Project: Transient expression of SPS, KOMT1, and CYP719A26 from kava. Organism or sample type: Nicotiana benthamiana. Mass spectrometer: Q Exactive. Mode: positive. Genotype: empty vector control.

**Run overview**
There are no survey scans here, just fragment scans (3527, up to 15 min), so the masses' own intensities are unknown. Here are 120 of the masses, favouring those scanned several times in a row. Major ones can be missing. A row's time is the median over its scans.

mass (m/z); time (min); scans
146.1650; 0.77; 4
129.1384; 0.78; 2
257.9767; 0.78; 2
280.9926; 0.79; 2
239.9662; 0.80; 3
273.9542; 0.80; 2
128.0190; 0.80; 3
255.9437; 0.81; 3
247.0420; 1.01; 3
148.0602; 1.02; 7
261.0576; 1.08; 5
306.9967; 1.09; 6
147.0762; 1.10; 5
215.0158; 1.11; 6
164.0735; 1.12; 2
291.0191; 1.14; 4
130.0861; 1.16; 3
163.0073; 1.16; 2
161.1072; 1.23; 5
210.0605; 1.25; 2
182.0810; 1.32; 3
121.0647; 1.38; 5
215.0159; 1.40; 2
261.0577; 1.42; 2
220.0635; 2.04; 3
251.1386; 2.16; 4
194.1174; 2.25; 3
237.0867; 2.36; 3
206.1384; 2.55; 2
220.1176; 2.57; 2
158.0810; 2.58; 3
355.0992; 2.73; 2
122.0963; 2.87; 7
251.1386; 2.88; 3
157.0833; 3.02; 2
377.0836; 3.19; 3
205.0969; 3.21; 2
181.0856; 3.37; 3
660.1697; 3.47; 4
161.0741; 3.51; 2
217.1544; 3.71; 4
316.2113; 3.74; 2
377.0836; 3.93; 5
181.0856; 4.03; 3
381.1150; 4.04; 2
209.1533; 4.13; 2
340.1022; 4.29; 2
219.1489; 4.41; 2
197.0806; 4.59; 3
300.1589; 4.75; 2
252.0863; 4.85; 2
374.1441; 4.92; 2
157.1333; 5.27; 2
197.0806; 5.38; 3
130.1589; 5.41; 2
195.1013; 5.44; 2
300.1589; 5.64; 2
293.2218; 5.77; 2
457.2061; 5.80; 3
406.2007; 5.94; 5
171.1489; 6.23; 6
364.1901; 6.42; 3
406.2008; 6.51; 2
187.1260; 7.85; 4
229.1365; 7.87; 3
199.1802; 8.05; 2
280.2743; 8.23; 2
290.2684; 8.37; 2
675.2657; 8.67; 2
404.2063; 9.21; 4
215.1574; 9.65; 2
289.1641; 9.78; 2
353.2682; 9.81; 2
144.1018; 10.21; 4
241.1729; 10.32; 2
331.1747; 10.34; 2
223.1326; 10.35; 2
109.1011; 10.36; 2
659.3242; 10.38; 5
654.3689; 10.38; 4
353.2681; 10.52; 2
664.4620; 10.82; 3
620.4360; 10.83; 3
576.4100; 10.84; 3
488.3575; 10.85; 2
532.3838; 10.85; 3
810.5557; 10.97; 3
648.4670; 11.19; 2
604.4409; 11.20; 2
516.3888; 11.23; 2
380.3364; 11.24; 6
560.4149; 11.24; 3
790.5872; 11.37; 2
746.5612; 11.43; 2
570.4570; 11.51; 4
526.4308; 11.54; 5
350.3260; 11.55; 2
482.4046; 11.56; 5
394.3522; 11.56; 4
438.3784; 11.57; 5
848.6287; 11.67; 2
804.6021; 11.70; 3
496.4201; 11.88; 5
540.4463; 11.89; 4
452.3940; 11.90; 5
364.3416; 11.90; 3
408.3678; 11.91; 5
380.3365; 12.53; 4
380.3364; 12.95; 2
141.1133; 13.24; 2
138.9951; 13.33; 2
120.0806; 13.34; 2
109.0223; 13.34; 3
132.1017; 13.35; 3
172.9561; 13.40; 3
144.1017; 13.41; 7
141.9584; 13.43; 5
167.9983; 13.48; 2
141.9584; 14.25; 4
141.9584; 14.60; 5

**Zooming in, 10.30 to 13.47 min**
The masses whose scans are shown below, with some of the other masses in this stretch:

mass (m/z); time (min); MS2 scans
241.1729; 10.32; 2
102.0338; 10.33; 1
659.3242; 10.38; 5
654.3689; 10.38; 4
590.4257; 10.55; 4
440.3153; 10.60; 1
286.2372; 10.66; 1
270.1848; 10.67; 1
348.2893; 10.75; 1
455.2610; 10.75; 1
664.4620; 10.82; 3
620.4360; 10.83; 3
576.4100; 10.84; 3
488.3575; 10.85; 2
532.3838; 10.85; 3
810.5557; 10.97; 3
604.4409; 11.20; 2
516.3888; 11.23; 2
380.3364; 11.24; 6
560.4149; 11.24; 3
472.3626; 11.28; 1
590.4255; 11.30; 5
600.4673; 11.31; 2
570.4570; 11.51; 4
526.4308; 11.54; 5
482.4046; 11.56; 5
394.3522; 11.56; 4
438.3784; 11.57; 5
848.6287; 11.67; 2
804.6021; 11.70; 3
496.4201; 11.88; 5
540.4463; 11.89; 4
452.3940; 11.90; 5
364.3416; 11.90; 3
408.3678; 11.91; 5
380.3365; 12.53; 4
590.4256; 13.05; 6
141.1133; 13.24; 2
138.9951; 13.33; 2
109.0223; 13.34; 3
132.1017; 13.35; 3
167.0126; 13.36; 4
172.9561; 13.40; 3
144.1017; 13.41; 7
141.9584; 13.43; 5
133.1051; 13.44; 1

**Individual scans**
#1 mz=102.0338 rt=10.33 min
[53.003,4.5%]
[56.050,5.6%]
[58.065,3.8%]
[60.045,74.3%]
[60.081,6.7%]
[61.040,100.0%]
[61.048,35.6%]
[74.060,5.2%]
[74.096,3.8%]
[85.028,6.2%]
No confident formula. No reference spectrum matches.

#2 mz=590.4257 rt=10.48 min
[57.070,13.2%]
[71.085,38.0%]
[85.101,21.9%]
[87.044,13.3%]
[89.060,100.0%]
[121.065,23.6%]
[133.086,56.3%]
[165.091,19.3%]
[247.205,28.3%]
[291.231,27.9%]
[M+NH4]+ of C31H56O9; a weak lead is CCCCCCCCCc1ccc(OCCOCCOCCOCCOCCOCCOCCOCCO)cc1 or something close to it. Likely class: Phenol ethers.
Structure candidates for C31H56O9 [M+NH4]+, most likely first:
  CCCCCCCCCc1ccc(OCCOCCOCCOCCOCCOCCOCCOCCO)cc1, p=42%
  CCCCCCC(C)(C)c1ccc(OCCOCCOCCOCCOCCOCCOCCOCCO)cc1, p=7%
  CCC(C)CCC(CC)c1ccc(OCCOCCOCCOCCOCCOCCOCCOCCO)cc1, p=3%
  none of these, p=48%
Annotated peaks:
  m/z 57.070 C4H9+
  m/z 71.085 C5H11+
  m/z 85.101 C6H13+
  m/z 87.044 C4H7O2+
  m/z 121.065 C8H9O+
  m/z 165.091 C10H13O2+
  m/z 247.205 C17H27O+
  m/z 291.231 C19H31O2+

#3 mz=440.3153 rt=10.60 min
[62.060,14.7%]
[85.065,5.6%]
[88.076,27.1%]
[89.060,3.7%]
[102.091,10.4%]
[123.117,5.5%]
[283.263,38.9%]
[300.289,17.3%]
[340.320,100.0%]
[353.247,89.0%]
By mass alone: 123.117 C9H15+, 102.091 C5H12NO+, 88.076 C4H10NO+, 85.065 C5H9O+, 62.060 C2H8NO+. No confident formula. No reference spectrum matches.

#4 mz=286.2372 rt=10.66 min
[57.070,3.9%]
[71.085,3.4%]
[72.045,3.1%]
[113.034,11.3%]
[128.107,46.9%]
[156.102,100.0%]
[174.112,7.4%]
Ion C16H32NO3+, likely [M+H]+ of C16H31NO3; structure open.
Annotated peaks:
  m/z 128.107 C7H14NO+
  m/z 156.102 C8H14NO2+
  m/z 174.112 C8H16NO3+

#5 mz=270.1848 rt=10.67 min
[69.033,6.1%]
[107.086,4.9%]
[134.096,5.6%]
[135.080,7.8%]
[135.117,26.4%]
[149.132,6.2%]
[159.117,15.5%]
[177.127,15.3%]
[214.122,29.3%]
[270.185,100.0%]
The ion is C18H24NO+.
Annotated peaks:
  m/z 69.033 C4H5O+
  m/z 107.086 C8H11+
  m/z 134.096 C9H12N+
  m/z 135.080 C9H11O+
  m/z 135.117 C10H15+
  m/z 149.132 C11H17+
  m/z 159.117 C12H15+
  m/z 177.127 C12H17O+ loss of C6H7N
  m/z 214.122 C14H16NO+ loss of C4H8
  m/z 270.185 C18H24NO+ (precursor)

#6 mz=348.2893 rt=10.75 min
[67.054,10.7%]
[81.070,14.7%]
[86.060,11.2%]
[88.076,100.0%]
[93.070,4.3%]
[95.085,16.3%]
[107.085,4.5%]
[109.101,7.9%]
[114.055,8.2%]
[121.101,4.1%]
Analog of NAE 18:3; mass difference +26.0157, +C2H2. So [M+H]+ of C22H37NO2. Likely change: C2H2 more (two carbons and a double bond). The formula is firmer than the structure.
Annotated peaks:
  m/z 67.054 C5H7+
  m/z 81.070 C6H9+
  m/z 86.060 C4H8NO+
  m/z 88.076 C4H10NO+
  m/z 93.070 C7H9+
  m/z 95.085 C7H11+
  m/z 107.085 C8H11+
  m/z 109.101 C8H13+
  m/z 121.101 C9H13+

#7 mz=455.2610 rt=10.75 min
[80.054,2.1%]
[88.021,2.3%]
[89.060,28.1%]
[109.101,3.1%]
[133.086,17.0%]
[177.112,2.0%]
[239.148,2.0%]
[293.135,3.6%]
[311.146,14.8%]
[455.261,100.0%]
Ion C22H40NaO8+, likely [M+Na]+ of C22H40O8; structure open. Another ion of the same compound would help confirm this.
Annotated peaks:
  m/z 89.060 C4H9O2+
  m/z 109.101 C8H13+
  m/z 133.086 C6H13O3+
  m/z 177.112 C8H17O4+
  m/z 239.148 C10H23O6+
  m/z 293.135 C14H22NaO5+
  m/z 311.146 C14H24NaO6+
  m/z 455.261 C22H40NaO8+ (precursor)

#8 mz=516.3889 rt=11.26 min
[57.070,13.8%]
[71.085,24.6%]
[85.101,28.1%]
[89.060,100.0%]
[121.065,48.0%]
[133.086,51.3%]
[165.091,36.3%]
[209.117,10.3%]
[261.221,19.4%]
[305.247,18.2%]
Ion C28H54NO7+, likely [M+NH4]+ of C28H50O7; structure open.
Structure candidates for C28H50O7 [M+NH4]+, most likely first:
  CCCCCCCCCCc1ccc(OCCOCCOCCOCCOCCOCCO)cc1, p=15%
  none of these, p=85%
Annotated peaks:
  m/z 57.070 C4H9+
  m/z 71.085 C5H11+
  m/z 85.101 C6H13+
  m/z 121.065 C8H9O+
  m/z 165.091 C10H13O2+
  m/z 209.117 C12H17O3+
  m/z 261.221 C18H29O+

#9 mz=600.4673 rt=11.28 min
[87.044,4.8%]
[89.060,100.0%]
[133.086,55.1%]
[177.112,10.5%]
Neutral formula C30H62O10 ([M+NH4]+); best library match Polidocanol, SMILES CCCCCCCCCCCCOCCOCCOCCOCCOCCOCCOCCOCCOCCO. Chain, branch and double-bond positions are not determined. (Organic oxygen compounds / Organooxygen compounds).
Annotated peaks:
  m/z 89.060 C4H9O2+
  m/z 133.086 C6H13O3+
  m/z 177.112 C8H17O4+

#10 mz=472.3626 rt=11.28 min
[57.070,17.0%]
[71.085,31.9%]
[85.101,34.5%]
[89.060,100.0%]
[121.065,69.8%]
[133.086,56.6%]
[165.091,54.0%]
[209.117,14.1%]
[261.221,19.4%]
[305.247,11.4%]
Ion C26H50NO6+, likely [M+NH4]+ of C26H46O6; structure open. Likely class: Benzene and substituted derivatives.
Structure candidates for C26H46O6 [M+NH4]+, most likely first:
  CCCCCCCC(C)(C)c1ccc(OCCOCCOCCOCCOCCO)cc1 (in silico), p=7%
  CCCCCCCCCCc1ccc(OCCOCCOCCOCCOCCO)cc1 (in silico), p=6%
  none of these, p=87%
Annotated peaks:
  m/z 57.070 C4H9+
  m/z 71.085 C5H11+
  m/z 85.101 C6H13+
  m/z 121.065 C8H9O+
  m/z 165.091 C10H13O2+
  m/z 209.117 C12H17O3+

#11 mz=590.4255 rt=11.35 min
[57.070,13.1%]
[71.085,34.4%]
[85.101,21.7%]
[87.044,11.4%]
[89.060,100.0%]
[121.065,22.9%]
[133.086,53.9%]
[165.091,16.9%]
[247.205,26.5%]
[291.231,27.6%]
Ion C31H60NO9+, likely [M+NH4]+ of C31H56O9; structure open. Likely class: Phenol ethers.
Structure candidates for C31H56O9 [M+NH4]+, most likely first:
  CCCCCCCCCc1ccc(OCCOCCOCCOCCOCCOCCOCCOCCO)cc1, p=42%
  CCCCCCC(C)(C)c1ccc(OCCOCCOCCOCCOCCOCCOCCOCCO)cc1, p=7%
  CCC(C)CCC(CC)c1ccc(OCCOCCOCCOCCOCCOCCOCCOCCO)cc1, p=3%
  none of these, p=48%
Annotated peaks:
  m/z 57.070 C4H9+
  m/z 71.085 C5H11+
  m/z 85.101 C6H13+
  m/z 87.044 C4H7O2+
  m/z 121.065 C8H9O+
  m/z 165.091 C10H13O2+
  m/z 247.205 C17H27O+
  m/z 291.231 C19H31O2+

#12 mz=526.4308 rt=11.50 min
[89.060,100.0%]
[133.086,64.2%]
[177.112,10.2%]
Ion C27H60NO8+, likely [M+NH4]+ of C27H56O8; structure open. Likely class: Organooxygen compounds.
Structure candidates for C27H56O8 [M+NH4]+, most likely first:
  CCCCCCCCCCCCCOCCOCCOCCOCCOCCOCCOCCO, p=19%
  CCCCCCCCCCCC(C)OCCOCCOCCOCCOCCOCCOCCO (in silico), p=10%
  none of these, p=71%

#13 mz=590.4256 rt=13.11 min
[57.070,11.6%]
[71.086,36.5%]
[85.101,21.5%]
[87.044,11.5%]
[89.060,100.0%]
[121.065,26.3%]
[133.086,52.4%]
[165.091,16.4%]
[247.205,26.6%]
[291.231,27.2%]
Ion C31H60NO9+, likely [M+NH4]+ of C31H56O9; structure open. Likely class: Phenol ethers.
Structure candidates for C31H56O9 [M+NH4]+, most likely first:
  CCCCCCCCCc1ccc(OCCOCCOCCOCCOCCOCCOCCOCCO)cc1, p=42%
  CCCCCCC(C)(C)c1ccc(OCCOCCOCCOCCOCCOCCOCCOCCO)cc1, p=7%
  CCC(C)CCC(CC)c1ccc(OCCOCCOCCOCCOCCOCCOCCOCCO)cc1, p=3%
  none of these, p=48%
Annotated peaks:
  m/z 57.070 C4H9+
  m/z 71.086 C5H11+
  m/z 85.101 C6H13+
  m/z 87.044 C4H7O2+
  m/z 121.065 C8H9O+
  m/z 165.091 C10H13O2+
  m/z 247.205 C17H27O+
  m/z 291.231 C19H31O2+

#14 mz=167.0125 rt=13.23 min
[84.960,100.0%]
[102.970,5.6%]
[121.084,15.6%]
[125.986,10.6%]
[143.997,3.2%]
Likely inorganic or metal-containing ion.

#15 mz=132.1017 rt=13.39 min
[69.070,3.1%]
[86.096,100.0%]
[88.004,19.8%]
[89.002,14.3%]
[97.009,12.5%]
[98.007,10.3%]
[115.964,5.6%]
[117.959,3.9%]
Ion C6H14NO2+, likely [M+H]+ of C6H13NO2; structure open. Likely class: Carboxylic acids and derivatives.
Structure candidates for C6H13NO2 [M+H]+, most likely first:
  Leucine, CC(C)CC(N)C(=O)O, p=9%
  Isoleucine, CCC(C)C(N)C(=O)O, p=6%
  Norleucine, CCCCC(N)C(=O)O, p=4%
  none of these, p=81%
Annotated peaks:
  m/z 86.096 C5H12N+ loss of CH2O2

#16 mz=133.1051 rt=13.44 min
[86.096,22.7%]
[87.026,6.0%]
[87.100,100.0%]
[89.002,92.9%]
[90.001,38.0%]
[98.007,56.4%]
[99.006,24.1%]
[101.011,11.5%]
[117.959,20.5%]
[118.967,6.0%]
The ion is C6H14NO2+. The selected precursor is its M+1 isotope peak.

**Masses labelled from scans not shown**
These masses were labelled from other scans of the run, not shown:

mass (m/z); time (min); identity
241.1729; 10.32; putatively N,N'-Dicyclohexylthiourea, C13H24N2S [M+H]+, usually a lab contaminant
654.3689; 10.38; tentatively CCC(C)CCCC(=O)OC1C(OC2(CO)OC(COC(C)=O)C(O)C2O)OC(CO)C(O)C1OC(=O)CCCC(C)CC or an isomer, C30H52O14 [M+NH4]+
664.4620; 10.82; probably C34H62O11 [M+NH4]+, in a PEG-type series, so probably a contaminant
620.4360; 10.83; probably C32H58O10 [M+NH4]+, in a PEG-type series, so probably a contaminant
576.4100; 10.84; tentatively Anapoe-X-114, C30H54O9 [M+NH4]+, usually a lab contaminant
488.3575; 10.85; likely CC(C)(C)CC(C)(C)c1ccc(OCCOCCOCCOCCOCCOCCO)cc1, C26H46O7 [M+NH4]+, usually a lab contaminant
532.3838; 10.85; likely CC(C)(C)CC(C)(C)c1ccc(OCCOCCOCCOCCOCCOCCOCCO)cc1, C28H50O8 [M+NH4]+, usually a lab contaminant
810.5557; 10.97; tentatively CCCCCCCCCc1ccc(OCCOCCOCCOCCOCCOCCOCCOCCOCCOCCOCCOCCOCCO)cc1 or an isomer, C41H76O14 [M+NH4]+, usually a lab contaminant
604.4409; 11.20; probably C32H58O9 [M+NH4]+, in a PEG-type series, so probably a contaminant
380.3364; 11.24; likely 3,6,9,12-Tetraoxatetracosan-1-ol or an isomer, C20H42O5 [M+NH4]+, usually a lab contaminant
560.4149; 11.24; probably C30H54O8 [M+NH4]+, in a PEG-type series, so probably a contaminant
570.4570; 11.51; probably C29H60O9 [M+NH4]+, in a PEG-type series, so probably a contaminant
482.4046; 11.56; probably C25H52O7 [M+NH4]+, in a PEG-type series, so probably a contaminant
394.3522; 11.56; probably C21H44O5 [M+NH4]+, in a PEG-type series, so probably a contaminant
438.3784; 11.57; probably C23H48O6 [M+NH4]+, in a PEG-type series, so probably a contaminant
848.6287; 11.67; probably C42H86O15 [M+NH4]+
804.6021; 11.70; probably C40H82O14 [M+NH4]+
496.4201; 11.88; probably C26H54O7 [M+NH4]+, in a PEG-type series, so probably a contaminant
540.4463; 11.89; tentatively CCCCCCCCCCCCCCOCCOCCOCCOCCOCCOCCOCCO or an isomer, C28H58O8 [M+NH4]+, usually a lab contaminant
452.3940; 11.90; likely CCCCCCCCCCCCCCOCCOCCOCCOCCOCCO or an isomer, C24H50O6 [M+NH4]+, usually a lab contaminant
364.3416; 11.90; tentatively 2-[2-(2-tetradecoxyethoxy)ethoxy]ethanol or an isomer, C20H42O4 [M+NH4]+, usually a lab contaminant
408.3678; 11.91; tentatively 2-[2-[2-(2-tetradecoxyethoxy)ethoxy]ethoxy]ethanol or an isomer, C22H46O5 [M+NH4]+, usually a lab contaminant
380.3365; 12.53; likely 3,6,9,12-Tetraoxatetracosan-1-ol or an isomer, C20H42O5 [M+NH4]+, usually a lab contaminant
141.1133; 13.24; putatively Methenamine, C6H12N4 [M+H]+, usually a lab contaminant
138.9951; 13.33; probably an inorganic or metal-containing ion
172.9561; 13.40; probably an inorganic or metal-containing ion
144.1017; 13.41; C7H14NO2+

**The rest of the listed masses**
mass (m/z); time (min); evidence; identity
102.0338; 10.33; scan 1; no label
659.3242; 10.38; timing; probably [M+Na]+ of the molecule that gives 654.3689 (C30H52O14)
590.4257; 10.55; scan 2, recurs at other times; tentatively CCCCCCCCCc1ccc(OCCOCCOCCOCCOCCOCCOCCOCCO)cc1 or an isomer, C31H56O9 [M+NH4]+, usually a lab contaminant (perhaps background, or a peak's tail)
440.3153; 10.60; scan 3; no label
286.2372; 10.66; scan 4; probably C16H31NO3 [M+H]+
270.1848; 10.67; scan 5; C18H24NO+
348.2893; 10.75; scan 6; probably C22H37NO2 [M+H]+
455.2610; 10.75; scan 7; probably C22H40O8 [M+Na]+
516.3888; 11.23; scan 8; probably C28H50O7 [M+NH4]+, in a PEG-type series, so probably a contaminant
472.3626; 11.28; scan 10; probably C26H46O6 [M+NH4]+, in a PEG-type series, so probably a contaminant
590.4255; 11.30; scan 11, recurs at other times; probably C31H56O9 [M+NH4]+ (perhaps background, or a peak's tail)
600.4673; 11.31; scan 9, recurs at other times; putatively Polidocanol or an isomer, C30H62O10 [M+NH4]+, usually a lab contaminant (perhaps background, or a peak's tail)
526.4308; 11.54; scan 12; probably C27H56O8 [M+NH4]+, in a PEG-type series, so probably a contaminant
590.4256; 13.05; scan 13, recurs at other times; probably C31H56O9 [M+NH4]+ (perhaps background, or a peak's tail)
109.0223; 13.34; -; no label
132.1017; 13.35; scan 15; probably C6H13NO2 [M+H]+
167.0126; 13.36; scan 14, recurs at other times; probably an inorganic or metal-containing ion (perhaps background, or a peak's tail)
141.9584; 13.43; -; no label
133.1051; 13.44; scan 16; perhaps an isotope peak of C6H14NO2+

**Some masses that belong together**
- At 10.38 min, 2 masses probably come from one molecule, tentatively CCC(C)CCCC(=O)OC1C(OC2(CO)OC(COC(C)=O)C(O)C2O)OC(CO)C(O)C1OC(=O)CCCC(C)CC or an isomer (C30H52O14): 654.3689 [M+NH4]+ and 659.3242 [M+Na]+.